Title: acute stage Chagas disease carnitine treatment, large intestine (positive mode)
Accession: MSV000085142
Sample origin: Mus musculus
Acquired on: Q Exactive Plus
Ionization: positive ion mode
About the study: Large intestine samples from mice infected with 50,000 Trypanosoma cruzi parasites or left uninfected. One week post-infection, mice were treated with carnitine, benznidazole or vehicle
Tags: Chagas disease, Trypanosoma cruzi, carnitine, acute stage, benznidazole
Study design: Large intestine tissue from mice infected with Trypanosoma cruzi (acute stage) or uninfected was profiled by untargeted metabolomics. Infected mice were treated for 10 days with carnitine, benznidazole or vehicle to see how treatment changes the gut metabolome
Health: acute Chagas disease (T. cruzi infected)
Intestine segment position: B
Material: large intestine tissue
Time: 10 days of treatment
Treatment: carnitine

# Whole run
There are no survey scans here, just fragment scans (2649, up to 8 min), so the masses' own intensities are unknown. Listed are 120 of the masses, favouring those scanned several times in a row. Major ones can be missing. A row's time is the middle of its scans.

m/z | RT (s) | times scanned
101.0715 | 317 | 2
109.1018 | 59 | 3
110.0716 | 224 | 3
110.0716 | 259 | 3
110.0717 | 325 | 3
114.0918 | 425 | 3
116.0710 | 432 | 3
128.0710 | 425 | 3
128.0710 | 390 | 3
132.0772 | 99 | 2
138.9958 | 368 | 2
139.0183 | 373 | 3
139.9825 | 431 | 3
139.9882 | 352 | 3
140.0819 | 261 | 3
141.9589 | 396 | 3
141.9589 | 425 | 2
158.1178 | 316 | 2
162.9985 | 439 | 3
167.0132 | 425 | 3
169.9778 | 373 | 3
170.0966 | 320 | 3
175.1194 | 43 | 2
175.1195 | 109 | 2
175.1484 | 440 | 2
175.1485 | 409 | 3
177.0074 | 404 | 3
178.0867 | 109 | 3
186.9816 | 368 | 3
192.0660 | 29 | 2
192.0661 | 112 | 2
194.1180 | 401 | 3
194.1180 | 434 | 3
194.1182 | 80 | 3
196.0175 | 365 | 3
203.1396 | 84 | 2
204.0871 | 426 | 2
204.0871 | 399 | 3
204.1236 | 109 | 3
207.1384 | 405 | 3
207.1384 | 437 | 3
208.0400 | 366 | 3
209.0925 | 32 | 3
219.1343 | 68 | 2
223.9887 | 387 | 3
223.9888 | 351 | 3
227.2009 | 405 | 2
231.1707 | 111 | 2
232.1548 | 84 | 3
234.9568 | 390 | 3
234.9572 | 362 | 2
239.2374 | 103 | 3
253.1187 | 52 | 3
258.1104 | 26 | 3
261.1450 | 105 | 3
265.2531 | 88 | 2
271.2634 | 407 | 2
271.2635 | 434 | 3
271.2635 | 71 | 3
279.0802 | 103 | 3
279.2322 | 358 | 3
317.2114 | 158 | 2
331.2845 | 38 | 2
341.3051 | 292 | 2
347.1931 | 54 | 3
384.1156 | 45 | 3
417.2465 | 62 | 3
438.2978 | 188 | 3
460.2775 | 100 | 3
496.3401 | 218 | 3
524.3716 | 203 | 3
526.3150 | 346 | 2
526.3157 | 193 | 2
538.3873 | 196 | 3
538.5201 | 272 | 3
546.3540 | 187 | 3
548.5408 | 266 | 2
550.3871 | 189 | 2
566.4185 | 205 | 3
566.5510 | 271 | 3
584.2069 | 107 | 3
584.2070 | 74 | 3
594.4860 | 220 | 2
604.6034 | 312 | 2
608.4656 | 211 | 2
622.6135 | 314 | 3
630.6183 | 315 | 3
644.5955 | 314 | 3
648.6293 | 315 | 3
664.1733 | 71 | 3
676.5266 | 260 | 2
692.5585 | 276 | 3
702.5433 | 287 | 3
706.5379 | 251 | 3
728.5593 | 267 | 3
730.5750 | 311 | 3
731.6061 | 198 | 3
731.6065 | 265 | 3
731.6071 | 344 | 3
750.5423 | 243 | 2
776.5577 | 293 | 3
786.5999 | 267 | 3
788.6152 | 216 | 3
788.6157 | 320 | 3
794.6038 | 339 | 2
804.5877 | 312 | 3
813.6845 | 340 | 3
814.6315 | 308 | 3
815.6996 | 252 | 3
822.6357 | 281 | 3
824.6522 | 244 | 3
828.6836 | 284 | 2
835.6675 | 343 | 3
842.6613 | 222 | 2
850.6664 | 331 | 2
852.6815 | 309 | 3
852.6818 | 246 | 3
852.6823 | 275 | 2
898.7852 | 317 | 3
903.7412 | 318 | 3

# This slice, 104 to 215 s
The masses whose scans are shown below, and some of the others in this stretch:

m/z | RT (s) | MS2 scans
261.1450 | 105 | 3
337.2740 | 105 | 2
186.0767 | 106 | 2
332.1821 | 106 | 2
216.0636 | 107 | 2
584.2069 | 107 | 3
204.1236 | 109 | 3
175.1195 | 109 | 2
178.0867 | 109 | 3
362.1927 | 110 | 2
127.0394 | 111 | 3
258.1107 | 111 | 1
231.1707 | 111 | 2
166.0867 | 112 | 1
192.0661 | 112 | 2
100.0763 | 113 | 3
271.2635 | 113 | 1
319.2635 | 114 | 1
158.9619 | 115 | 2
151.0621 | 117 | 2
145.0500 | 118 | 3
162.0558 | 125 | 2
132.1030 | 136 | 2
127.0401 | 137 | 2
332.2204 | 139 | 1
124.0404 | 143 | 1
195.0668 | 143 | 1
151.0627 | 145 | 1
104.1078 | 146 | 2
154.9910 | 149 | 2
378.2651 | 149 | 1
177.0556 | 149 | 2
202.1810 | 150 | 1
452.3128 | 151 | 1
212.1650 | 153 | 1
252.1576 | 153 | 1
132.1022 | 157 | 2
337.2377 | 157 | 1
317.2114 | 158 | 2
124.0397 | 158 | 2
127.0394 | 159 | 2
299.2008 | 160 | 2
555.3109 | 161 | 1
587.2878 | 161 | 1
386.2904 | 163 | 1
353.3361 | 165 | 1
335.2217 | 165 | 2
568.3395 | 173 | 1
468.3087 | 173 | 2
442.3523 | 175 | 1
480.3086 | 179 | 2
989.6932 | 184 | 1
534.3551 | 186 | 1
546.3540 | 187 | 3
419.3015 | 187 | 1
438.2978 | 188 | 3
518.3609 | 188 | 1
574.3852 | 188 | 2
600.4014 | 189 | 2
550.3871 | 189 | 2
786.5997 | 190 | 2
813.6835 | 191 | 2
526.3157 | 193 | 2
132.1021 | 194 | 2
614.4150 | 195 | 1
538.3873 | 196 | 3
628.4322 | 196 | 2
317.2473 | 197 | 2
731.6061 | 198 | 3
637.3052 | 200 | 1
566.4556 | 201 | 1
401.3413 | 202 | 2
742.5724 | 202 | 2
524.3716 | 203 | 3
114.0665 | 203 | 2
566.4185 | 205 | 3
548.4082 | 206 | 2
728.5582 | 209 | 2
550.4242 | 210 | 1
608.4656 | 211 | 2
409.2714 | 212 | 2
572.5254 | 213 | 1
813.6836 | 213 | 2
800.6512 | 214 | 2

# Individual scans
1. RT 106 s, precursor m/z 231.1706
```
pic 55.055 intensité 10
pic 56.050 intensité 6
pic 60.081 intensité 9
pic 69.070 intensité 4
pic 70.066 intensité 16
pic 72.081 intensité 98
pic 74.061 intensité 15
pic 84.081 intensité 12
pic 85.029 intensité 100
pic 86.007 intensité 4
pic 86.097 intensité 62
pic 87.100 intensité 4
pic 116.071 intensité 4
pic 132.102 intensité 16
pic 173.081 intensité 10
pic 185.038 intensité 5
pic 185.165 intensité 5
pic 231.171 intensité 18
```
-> Tentatively ValylIsoleucine, CCC(C)C(NC(=O)C(N)C(C)C)C(=O)O or a related isomer (C11H22N2O3, [M+H]+). Estimated probability 0.51. Likely class: Carboxylic acids and derivatives.
Fragment ions:
  m/z 231.171 C11H23N2O3+ precursor
  m/z 185.165 C10H21N2O+ loss of CH2O2
  m/z 132.102 C6H14NO2+ loss of C5H9NO
  m/z 116.071 C5H10NO2+
  m/z 86.097 C5H12N+
  m/z 85.029 C4H5O2+
  m/z 84.081 C5H10N+
  m/z 74.061 C3H8NO+
  m/z 72.081 C4H10N+
  m/z 70.066 C4H8N+
  m/z 69.070 C5H9+
  m/z 60.081 C3H10N+
  m/z 56.050 C3H6N+
  m/z 55.055 C4H7+

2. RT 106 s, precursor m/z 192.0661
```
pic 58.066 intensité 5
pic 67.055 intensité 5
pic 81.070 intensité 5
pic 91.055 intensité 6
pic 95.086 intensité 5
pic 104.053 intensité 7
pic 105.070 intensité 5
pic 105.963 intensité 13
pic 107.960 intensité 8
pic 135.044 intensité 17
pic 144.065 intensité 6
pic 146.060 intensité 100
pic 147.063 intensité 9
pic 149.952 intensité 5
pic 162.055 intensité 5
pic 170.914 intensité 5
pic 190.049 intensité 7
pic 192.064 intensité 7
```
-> [M+H]+ of C10H9NO3; best candidate, uncertain: 5-hydroxyindole-3-acetic acid, O=C(O)Cc1c[nH]c2ccc(O)cc12. Estimated probability 0.52.
Possible structures for C10H9NO3 [M+H]+ (probability):
  5-hydroxyindole-3-acetic acid, O=C(O)Cc1c[nH]c2ccc(O)cc12, p=52%
  not listed, p=48%
Fragment ions:
  m/z 192.064 C10H10NO3+ precursor
  m/z 162.055 C9H8NO2+ loss of CH2O
  m/z 146.060 C9H8NO+ loss of CH2O2
  m/z 135.044 C8H7O2+ loss of C2H3NO
  m/z 105.070 C8H9+ loss of C2HNO3
  m/z 91.055 C7H7+
  m/z 67.055 C5H7+

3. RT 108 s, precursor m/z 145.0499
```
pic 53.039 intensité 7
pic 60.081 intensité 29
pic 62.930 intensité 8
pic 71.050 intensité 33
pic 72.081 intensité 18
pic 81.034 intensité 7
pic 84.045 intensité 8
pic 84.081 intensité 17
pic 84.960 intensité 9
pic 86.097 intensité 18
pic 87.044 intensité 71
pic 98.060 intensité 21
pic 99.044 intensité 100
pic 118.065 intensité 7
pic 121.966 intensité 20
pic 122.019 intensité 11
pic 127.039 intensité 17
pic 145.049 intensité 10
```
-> Mass differences fit H2O to 127.039, CH2O2 to 99.044, C2H2O3 to 71.050. Small ions: 99.044 C5H7O2+, 87.044 C4H7O2+, 84.045 C4H6NO+, 81.034 C5H5O+, 71.050 C4H7O+, 53.039 C4H5+. Formula: undetermined. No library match.

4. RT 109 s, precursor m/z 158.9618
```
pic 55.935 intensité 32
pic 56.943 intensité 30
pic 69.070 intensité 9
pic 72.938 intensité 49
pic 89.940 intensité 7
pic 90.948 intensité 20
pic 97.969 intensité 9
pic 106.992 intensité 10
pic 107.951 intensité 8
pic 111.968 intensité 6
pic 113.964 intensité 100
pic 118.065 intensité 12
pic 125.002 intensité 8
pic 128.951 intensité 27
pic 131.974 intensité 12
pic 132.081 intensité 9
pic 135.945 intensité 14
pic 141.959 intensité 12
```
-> Likely salt cluster ion. Estimated probability 0.80.

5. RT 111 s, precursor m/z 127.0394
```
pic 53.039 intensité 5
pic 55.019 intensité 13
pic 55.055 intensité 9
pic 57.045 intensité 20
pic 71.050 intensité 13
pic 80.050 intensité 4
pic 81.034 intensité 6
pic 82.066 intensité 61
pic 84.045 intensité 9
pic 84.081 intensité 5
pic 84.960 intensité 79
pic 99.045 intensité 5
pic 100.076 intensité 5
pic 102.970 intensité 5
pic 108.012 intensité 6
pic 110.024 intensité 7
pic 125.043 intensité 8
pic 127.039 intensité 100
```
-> Ion formula probably C6H7O3+. A better scan would help confirm this. Much of the strong signal is not assigned to this ion.

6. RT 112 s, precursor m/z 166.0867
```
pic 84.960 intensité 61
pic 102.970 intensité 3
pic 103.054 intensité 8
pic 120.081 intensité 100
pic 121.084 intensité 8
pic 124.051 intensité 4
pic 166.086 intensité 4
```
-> [M+H]+ of C9H11NO2; best candidate, uncertain: Phenylalanine, NC(Cc1ccccc1)C(=O)O. Estimated probability 0.56.
Possible structures for C9H11NO2 [M+H]+ (probability):
  Phenylalanine, NC(Cc1ccccc1)C(=O)O, p=56%
  not listed, p=44%
Fragment ions:
  m/z 166.086 C9H12NO2+ precursor
  m/z 120.081 C8H10N+ loss of CH2O2
  m/z 103.054 C8H7+ loss of CH5NO2

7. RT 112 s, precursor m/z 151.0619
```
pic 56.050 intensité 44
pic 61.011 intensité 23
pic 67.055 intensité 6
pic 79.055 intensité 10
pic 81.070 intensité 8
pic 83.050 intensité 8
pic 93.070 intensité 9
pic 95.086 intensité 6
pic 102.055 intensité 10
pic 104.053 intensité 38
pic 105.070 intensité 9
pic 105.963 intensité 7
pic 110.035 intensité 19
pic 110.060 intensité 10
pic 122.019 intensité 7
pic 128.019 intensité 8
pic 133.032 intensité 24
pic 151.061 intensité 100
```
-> Ion formula C6H7N4O+; adduct and structure open.

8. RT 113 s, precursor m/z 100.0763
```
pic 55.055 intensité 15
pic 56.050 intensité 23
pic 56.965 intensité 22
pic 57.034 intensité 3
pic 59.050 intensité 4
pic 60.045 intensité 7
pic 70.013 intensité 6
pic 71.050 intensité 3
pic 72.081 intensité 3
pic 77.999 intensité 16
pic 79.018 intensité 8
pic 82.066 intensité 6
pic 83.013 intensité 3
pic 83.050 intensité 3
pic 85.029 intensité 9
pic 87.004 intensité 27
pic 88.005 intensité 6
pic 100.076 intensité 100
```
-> C5H10NO+; most likely C5H9NO as [M+H]+. No structure assigned.

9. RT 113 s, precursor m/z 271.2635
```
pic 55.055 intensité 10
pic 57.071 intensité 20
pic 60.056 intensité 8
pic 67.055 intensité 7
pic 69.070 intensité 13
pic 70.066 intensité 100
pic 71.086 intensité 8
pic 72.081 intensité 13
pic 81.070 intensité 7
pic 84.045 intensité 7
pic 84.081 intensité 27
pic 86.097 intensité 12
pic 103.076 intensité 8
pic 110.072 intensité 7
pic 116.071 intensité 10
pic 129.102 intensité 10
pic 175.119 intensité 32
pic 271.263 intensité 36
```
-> Small ions: 103.076 C5H11O2+, 71.086 C5H11+, 70.066 C4H8N+, 69.070 C5H9+, 67.055 C5H7+, 57.071 C4H9+, 55.055 C4H7+. Formula: undetermined. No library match.

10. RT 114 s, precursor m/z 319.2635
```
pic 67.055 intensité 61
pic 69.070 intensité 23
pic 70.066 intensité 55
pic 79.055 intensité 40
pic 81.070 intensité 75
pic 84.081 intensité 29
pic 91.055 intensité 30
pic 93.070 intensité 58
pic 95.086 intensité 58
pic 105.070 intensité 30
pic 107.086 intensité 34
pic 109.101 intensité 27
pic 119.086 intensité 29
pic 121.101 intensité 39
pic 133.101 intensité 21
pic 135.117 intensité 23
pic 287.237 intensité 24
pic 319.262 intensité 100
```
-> Mass differences fit CH4O to 287.237. Small ions: 135.117 C10H15+, 133.101 C10H13+, 121.101 C9H13+, 119.086 C9H11+, 109.101 C8H13+, 107.086 C8H11+, 105.070 C8H9+, 95.086 C7H11+, 93.070 C7H9+, 91.055 C7H7+, 84.081 C5H10N+, 81.070 C6H9+, 79.055 C6H7+, 70.066 C4H8N+, 69.070 C5H9+, 67.055 C5H7+. Formula: undetermined. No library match.

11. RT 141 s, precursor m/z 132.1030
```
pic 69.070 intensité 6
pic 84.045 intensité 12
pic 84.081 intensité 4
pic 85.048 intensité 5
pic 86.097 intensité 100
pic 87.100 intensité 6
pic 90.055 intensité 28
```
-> Mass differences fit C3H6 to 90.055, CH2O2 to 86.097. Small ions: 90.055 C3H8NO2+, 86.097 C5H12N+, 69.070 C5H9+. Formula: undetermined. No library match.

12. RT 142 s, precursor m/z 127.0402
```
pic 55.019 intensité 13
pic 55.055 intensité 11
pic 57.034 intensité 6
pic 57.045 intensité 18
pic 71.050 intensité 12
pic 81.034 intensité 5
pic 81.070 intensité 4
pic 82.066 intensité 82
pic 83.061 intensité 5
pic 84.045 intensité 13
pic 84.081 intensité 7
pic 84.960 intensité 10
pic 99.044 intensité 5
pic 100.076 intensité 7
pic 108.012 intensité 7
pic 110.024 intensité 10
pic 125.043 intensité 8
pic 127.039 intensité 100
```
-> Small ions: 99.044 C5H7O2+, 81.034 C5H5O+, 71.050 C4H7O+, 57.045 C2H5N2+, 57.034 C3H5O+, 55.055 C4H7+, 55.019 C3H3O+. Formula: undetermined. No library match.

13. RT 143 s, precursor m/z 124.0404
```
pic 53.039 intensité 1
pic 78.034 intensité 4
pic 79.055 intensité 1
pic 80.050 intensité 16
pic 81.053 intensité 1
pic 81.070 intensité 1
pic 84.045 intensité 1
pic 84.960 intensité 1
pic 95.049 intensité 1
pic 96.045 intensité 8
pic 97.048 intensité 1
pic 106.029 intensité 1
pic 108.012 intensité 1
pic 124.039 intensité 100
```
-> Mass differences fit CO to 96.045, CO2 to 80.050, CH2O2 to 78.034. Small ions: 96.045 C5H6NO+, 80.050 C5H6N+, 78.034 C5H4N+. Formula: undetermined. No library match.

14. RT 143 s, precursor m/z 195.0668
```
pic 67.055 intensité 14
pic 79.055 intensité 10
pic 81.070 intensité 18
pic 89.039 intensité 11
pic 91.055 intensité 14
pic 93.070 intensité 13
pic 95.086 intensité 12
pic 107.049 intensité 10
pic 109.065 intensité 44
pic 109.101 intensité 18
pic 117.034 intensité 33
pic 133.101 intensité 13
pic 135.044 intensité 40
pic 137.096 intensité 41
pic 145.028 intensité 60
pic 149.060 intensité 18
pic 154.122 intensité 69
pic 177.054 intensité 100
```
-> Ion formula probably C10H11O4+. Estimated probability 0.80.
Fragment ions:
  m/z 177.054 C10H9O3+ loss of H2O
  m/z 149.060 C9H9O2+ loss of CH2O2
  m/z 145.028 C9H5O2+
  m/z 135.044 C8H7O2+ loss of C2H4O2
  m/z 117.034 C8H5O+ loss of C2H6O3
  m/z 109.065 C7H9O+ loss of C3H2O3
  m/z 107.049 C7H7O+ loss of C3H4O3
  m/z 95.086 C7H11+ loss of C3O4
  m/z 93.070 C7H9+
  m/z 91.055 C7H7+
  m/z 89.039 C7H5+
  m/z 81.070 C6H9+
  m/z 79.055 C6H7+

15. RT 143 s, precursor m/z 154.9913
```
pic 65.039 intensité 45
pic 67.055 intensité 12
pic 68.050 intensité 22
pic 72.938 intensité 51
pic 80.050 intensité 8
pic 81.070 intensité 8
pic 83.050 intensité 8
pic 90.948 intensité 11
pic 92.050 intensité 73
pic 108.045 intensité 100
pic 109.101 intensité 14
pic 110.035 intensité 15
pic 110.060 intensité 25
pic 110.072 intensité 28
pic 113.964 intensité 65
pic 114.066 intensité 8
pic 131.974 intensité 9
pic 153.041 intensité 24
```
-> Likely iron adduct ion: FeC4H7N2O+. A better scan would help confirm this. Estimated probability 0.87.

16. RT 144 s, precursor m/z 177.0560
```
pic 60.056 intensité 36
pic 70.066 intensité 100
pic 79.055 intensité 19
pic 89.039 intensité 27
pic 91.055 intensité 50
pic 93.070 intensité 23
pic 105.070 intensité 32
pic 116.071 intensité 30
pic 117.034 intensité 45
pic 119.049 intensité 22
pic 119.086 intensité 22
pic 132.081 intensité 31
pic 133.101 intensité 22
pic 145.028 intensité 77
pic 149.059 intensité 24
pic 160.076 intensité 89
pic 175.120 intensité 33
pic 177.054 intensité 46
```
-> Mass differences fit C3H2O3 to 91.055. Small ions: 116.071 C5H10NO2+, 105.070 C8H9+, 91.055 C7H7+, 89.039 C7H5+, 79.055 C6H7+, 70.066 C4H8N+. Formula: undetermined. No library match.

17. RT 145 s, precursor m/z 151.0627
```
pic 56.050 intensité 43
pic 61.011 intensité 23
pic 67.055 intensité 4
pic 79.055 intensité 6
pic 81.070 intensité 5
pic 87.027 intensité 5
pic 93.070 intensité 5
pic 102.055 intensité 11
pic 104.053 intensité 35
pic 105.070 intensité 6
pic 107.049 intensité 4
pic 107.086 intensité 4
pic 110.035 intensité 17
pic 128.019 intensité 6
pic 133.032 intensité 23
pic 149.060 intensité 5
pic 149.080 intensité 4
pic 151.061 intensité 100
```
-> Ion formula C6H7N4O+; adduct and structure open.

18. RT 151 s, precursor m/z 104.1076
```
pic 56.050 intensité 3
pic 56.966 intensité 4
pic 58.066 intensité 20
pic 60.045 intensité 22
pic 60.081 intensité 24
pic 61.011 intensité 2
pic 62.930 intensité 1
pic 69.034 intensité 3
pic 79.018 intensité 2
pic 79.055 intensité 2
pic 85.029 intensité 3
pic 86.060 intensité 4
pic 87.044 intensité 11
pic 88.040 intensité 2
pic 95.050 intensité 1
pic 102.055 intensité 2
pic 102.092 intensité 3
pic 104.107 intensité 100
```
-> Ion formula probably C5H14NO+. May be an in-source fragment. Estimated probability 0.83.
Fragment ions:
  m/z 104.107 C5H14NO+ precursor
  m/z 60.081 C3H10N+ loss of C2H4O
  m/z 60.045 C2H6NO+ loss of C3H8
  m/z 58.066 C3H8N+ loss of C2H6O
  m/z 56.050 C3H6N+

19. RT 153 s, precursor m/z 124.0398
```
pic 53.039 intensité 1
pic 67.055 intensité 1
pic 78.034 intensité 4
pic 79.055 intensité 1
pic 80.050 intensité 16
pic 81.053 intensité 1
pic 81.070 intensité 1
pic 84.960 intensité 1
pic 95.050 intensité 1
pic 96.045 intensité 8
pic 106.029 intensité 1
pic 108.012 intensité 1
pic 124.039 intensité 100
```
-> [M+H]+ of C6H5NO2; best candidate, uncertain: nicotinic acid, O=C(O)c1cccnc1. Estimated probability 0.66. Likely class: Pyridines and derivatives.
Possible structures for C6H5NO2 [M+H]+ (probability):
  nicotinic acid, O=C(O)c1cccnc1, p=66%
  not listed, p=34%
Fragment ions:
  m/z 124.039 C6H6NO2+ precursor
  m/z 106.029 C6H4NO+ loss of H2O
  m/z 96.045 C5H6NO+ loss of CO
  m/z 80.050 C5H6N+ loss of CO2
  m/z 78.034 C5H4N+ loss of CH2O2

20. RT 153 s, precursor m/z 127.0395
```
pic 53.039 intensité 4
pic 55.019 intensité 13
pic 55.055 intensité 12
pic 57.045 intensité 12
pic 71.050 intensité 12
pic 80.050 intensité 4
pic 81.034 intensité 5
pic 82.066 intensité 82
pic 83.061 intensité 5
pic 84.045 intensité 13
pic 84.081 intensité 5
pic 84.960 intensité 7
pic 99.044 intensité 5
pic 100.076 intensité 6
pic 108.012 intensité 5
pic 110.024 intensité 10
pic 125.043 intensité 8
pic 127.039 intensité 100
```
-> Ion formula probably C6H7O3+.

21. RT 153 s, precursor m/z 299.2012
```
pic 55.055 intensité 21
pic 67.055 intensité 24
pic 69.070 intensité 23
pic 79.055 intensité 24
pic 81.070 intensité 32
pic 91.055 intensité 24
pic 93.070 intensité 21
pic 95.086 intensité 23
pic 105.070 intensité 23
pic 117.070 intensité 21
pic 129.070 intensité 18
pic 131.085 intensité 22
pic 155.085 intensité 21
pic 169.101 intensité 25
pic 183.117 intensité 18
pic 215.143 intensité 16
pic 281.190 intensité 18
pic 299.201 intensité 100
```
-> Mass differences fit H2O to 281.190. Small ions: 169.101 C13H13+, 155.085 C12H11+, 131.085 C10H11+, 129.070 C10H9+, 117.070 C9H9+, 105.070 C8H9+, 95.086 C7H11+, 93.070 C7H9+, 91.055 C7H7+, 81.070 C6H9+, 79.055 C6H7+, 69.070 C5H9+, 67.055 C5H7+, 55.055 C4H7+. Formula: undetermined. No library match.

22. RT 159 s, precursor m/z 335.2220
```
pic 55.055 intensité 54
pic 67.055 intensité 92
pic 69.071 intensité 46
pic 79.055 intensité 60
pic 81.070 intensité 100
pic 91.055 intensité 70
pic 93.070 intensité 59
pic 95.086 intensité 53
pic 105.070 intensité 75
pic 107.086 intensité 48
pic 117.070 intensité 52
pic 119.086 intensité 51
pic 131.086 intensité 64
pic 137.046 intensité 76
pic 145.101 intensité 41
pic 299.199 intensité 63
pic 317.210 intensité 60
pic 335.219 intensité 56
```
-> Small ions: 145.101 C11H13+, 131.086 C10H11+, 119.086 C9H11+, 117.070 C9H9+, 107.086 C8H11+, 105.070 C8H9+, 95.086 C7H11+, 93.070 C7H9+, 91.055 C7H7+, 81.070 C6H9+, 79.055 C6H7+, 69.071 C5H9+, 67.055 C5H7+, 55.055 C4H7+. Formula: undetermined. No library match.

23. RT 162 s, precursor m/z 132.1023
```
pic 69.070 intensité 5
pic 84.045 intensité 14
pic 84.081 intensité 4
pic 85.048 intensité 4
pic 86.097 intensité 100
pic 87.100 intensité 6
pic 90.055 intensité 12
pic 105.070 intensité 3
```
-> Tentatively Leucine, CC(C)CC(N)C(=O)O or a related isomer (C6H13NO2, [M+H]+). Estimated probability 0.65.
Fragment ions:
  m/z 90.055 C3H8NO2+ loss of C3H6
  m/z 86.097 C5H12N+ loss of CH2O2
  m/z 84.081 C5H10N+ loss of CH4O2
  m/z 84.045 C4H6NO+
  m/z 69.070 C5H9+ loss of CH5NO2

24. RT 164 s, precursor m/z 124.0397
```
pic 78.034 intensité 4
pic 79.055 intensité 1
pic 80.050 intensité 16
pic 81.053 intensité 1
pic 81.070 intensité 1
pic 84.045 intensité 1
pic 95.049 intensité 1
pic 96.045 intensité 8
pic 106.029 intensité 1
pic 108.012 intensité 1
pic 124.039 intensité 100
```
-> [M+H]+ of C6H5NO2; best candidate, uncertain: nicotinic acid, O=C(O)c1cccnc1. Estimated probability 0.66. Likely class: Pyridines and derivatives.
Possible structures for C6H5NO2 [M+H]+ (probability):
  nicotinic acid, O=C(O)c1cccnc1, p=66%
  not listed, p=34%
Fragment ions:
  m/z 124.039 C6H6NO2+ precursor
  m/z 106.029 C6H4NO+ loss of H2O
  m/z 96.045 C5H6NO+ loss of CO
  m/z 80.050 C5H6N+ loss of CO2
  m/z 78.034 C5H4N+ loss of CH2O2

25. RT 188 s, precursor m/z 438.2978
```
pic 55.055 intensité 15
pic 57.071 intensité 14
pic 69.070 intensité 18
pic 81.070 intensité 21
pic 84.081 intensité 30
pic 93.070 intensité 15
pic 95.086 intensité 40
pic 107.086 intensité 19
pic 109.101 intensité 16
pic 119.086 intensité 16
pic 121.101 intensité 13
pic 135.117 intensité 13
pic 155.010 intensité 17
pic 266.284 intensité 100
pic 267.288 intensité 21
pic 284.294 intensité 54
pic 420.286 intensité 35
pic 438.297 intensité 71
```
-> Likely the lipid LPE O-16:1 (C21H44NO6P, [M+H]+). Estimated probability 0.88.
Fragment ions:
  m/z 438.297 C21H45NO6P+ precursor
  m/z 420.286 C21H43NO5P+ loss of H2O
  m/z 284.294 C18H38NO+
  m/z 266.284 C18H36N+
  m/z 155.010 C3H8O5P+
  m/z 135.117 C10H15+
  m/z 121.101 C9H13+
  m/z 119.086 C9H11+
  m/z 109.101 C8H13+
  m/z 107.086 C8H11+
  m/z 95.086 C7H11+
  m/z 93.070 C7H9+
  m/z 84.081 C5H10N+
  m/z 81.070 C6H9+
  m/z 69.070 C5H9+
  m/z 57.071 C4H9+
  m/z 55.055 C4H7+

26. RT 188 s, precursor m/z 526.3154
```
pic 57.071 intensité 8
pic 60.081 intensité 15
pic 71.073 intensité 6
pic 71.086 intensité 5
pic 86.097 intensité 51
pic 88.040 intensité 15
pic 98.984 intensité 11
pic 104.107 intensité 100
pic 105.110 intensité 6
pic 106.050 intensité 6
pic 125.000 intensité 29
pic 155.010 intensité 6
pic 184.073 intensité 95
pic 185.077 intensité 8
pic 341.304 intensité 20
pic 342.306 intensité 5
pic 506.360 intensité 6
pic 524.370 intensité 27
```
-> A weak lead: LPS 18:0, C24H48NO9P, [M+H]+. Estimated probability 0.68.
Fragment ions:
  m/z 184.073 C5H15NO4P+
  m/z 155.010 C3H8O5P+
  m/z 125.000 C2H6O4P+
  m/z 106.050 C3H8NO3+
  m/z 104.107 C5H14NO+
  m/z 98.984 H4O4P+
  m/z 88.040 C3H6NO2+
  m/z 86.097 C5H12N+
  m/z 71.086 C5H11+
  m/z 60.081 C3H10N+
  m/z 57.071 C4H9+

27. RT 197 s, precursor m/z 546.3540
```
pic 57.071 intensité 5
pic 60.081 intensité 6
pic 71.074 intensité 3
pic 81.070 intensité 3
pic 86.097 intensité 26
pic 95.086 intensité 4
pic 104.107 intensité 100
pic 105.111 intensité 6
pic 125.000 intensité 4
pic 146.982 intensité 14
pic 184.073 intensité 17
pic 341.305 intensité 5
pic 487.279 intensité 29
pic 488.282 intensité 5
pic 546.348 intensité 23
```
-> C26H54NNaO7P+; most likely C26H54NO7P as [M+Na]+. No structure assigned. Estimated probability 0.98. Likely class: Glycerophospholipids.
Fragment ions:
  m/z 546.348 C26H54NNaO7P+ precursor
  m/z 487.279 C23H45NaO7P+ loss of C3H9N
  m/z 341.305 C21H41O3+
  m/z 146.982 C2H5NaO4P+
  m/z 104.107 C5H14NO+
  m/z 86.097 C5H12N+
  m/z 60.081 C3H10N+
  m/z 57.071 C4H9+

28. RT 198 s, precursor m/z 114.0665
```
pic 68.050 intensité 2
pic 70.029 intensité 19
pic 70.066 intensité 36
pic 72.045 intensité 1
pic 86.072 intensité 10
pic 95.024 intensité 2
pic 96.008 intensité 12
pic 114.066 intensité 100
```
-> C4H8N3O+; most likely C4H7N3O as [M+H]+. No structure assigned.

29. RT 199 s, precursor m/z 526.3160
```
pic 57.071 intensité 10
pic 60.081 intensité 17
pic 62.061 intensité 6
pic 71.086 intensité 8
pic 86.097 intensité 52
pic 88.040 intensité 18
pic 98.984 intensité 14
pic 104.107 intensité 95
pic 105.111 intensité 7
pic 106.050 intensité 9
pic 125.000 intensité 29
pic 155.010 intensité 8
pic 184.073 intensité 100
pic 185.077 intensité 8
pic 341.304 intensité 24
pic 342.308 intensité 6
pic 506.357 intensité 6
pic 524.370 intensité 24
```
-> A weak lead: LPS 18:0, C24H48NO9P, [M+H]+. Estimated probability 0.68.
Fragment ions:
  m/z 184.073 C5H15NO4P+
  m/z 155.010 C3H8O5P+
  m/z 125.000 C2H6O4P+
  m/z 106.050 C3H8NO3+
  m/z 104.107 C5H14NO+
  m/z 98.984 H4O4P+
  m/z 88.040 C3H6NO2+
  m/z 86.097 C5H12N+
  m/z 71.086 C5H11+
  m/z 62.061 C2H8NO+
  m/z 60.081 C3H10N+
  m/z 57.071 C4H9+

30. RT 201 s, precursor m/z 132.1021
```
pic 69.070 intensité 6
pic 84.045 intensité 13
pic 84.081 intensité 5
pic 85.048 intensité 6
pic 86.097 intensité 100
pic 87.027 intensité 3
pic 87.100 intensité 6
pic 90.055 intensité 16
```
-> Tentatively Leucine, CC(C)CC(N)C(=O)O or a related isomer (C6H13NO2, [M+H]+). Estimated probability 0.65. Likely class: Carboxylic acids and derivatives.
Fragment ions:
  m/z 90.055 C3H8NO2+ loss of C3H6
  m/z 86.097 C5H12N+ loss of CH2O2
  m/z 84.081 C5H10N+ loss of CH4O2
  m/z 84.045 C4H6NO+
  m/z 69.070 C5H9+ loss of CH5NO2

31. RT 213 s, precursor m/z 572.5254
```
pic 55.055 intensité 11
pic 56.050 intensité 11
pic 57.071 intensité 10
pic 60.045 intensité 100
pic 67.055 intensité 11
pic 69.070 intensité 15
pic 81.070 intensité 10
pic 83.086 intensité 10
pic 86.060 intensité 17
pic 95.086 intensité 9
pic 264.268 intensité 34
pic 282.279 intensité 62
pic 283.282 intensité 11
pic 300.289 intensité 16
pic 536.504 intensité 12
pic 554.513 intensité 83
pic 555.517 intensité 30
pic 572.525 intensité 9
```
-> C34H70NO5+; most likely C34H69NO5 as [M+H]+. No structure assigned. Estimated probability 0.97. Likely class: Sphingolipids.
Fragment ions:
  m/z 572.525 C34H70NO5+ precursor
  m/z 554.513 C34H68NO4+ loss of H2O
  m/z 536.504 C34H66NO3+ loss of 2 H2O
  m/z 300.289 C18H38NO2+
  m/z 282.279 C18H36NO+
  m/z 264.268 C18H34N+
  m/z 95.086 C7H11+
  m/z 86.060 C4H8NO+
  m/z 83.086 C6H11+
  m/z 81.070 C6H9+
  m/z 69.070 C5H9+
  m/z 67.055 C5H7+
  m/z 60.045 C2H6NO+
  m/z 57.071 C4H9+
  m/z 56.050 C3H6N+
  m/z 55.055 C4H7+

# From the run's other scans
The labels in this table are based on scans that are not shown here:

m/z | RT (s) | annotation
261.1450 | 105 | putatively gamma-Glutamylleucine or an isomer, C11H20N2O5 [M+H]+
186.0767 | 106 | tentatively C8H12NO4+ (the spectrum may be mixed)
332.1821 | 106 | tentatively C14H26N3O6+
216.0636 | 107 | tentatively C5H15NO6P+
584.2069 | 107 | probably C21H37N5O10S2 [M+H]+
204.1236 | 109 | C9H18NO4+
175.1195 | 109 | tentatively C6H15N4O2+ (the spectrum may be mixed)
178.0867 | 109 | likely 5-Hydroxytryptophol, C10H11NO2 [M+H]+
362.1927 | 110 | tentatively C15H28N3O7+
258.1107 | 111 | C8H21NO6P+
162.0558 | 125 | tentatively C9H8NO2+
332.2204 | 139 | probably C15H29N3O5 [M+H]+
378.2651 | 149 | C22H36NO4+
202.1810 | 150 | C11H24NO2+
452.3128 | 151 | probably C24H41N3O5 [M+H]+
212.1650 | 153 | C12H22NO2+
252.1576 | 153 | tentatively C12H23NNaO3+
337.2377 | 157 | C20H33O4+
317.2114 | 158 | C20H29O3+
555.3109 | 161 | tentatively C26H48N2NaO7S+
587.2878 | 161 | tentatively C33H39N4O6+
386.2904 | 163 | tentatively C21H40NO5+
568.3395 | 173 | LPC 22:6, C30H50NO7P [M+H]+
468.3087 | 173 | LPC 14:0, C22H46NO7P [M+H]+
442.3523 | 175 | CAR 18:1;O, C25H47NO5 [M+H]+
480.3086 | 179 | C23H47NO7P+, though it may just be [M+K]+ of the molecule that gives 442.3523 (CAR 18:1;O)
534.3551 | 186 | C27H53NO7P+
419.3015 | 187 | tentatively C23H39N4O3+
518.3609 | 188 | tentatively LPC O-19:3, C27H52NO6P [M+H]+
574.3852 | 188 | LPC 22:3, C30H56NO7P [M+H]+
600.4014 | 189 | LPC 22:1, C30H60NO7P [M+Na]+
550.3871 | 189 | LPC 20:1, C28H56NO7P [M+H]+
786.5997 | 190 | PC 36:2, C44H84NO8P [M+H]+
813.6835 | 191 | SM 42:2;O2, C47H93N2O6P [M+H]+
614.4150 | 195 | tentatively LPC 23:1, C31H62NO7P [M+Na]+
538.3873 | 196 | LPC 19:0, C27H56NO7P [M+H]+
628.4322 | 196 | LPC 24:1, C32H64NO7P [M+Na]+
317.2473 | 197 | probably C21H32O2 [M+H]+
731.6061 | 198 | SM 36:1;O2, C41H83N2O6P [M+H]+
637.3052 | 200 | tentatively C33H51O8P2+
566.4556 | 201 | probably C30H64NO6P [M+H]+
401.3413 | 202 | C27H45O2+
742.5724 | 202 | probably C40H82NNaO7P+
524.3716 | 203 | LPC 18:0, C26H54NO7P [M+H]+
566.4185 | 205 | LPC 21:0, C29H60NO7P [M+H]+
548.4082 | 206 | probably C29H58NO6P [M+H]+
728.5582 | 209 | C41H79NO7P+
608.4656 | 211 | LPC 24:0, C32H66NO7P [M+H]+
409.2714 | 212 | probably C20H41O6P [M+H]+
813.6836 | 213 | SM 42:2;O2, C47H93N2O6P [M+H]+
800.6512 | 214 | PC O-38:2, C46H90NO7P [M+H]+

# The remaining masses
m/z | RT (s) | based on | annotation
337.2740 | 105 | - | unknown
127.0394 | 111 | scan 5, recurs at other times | tentatively C6H7O3+ (the spectrum may be mixed) (perhaps background, or a peak's tail)
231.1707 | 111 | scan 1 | tentatively ValylIsoleucine or an isomer, C11H22N2O3 [M+H]+
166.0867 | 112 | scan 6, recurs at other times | tentatively Phenylalanine, C9H11NO2 [M+H]+ (perhaps background, or a peak's tail)
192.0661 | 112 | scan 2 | tentatively 5-hydroxyindole-3-acetic acid, C10H9NO3 [M+H]+
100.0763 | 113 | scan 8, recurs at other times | probably C5H9NO [M+H]+ (perhaps background, or a peak's tail)
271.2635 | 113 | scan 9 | unknown
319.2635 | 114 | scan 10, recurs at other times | unknown (perhaps background, or a peak's tail)
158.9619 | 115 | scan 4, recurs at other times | probably a salt cluster ion (perhaps background, or a peak's tail)
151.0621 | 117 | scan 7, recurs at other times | probably C6H7N4O+ (perhaps background, or a peak's tail)
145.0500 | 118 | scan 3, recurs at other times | unknown (perhaps background, or a peak's tail)
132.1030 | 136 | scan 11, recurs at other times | unknown (perhaps background, or a peak's tail)
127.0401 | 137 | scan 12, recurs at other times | unknown (perhaps background, or a peak's tail)
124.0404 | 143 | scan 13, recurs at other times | unknown (perhaps background, or a peak's tail)
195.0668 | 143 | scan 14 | tentatively C10H11O4+
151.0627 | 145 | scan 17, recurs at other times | probably C6H7N4O+ (perhaps background, or a peak's tail)
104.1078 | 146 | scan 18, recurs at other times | tentatively C5H14NO+ (perhaps background, or a peak's tail)
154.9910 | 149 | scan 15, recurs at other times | probably an iron adduct ion (perhaps background, or a peak's tail)
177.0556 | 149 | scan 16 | unknown
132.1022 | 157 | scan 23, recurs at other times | tentatively Leucine or an isomer, C6H13NO2 [M+H]+ (perhaps background, or a peak's tail)
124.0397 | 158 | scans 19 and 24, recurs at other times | tentatively nicotinic acid, C6H5NO2 [M+H]+ (perhaps background, or a peak's tail)
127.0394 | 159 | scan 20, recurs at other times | tentatively C6H7O3+ (perhaps background, or a peak's tail)
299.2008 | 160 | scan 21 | unknown
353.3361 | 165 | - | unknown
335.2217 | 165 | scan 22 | unknown
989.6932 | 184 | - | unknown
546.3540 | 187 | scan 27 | probably C26H54NO7P [M+Na]+
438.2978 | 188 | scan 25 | likely LPE O-16:1, C21H44NO6P [M+H]+
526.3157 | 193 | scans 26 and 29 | tentatively LPS 18:0, C24H48NO9P [M+H]+
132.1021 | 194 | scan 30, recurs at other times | tentatively Leucine or an isomer, C6H13NO2 [M+H]+ (perhaps background, or a peak's tail)
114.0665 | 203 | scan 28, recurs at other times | probably C4H7N3O [M+H]+ (perhaps background, or a peak's tail)
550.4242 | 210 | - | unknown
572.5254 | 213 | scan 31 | probably C34H69NO5 [M+H]+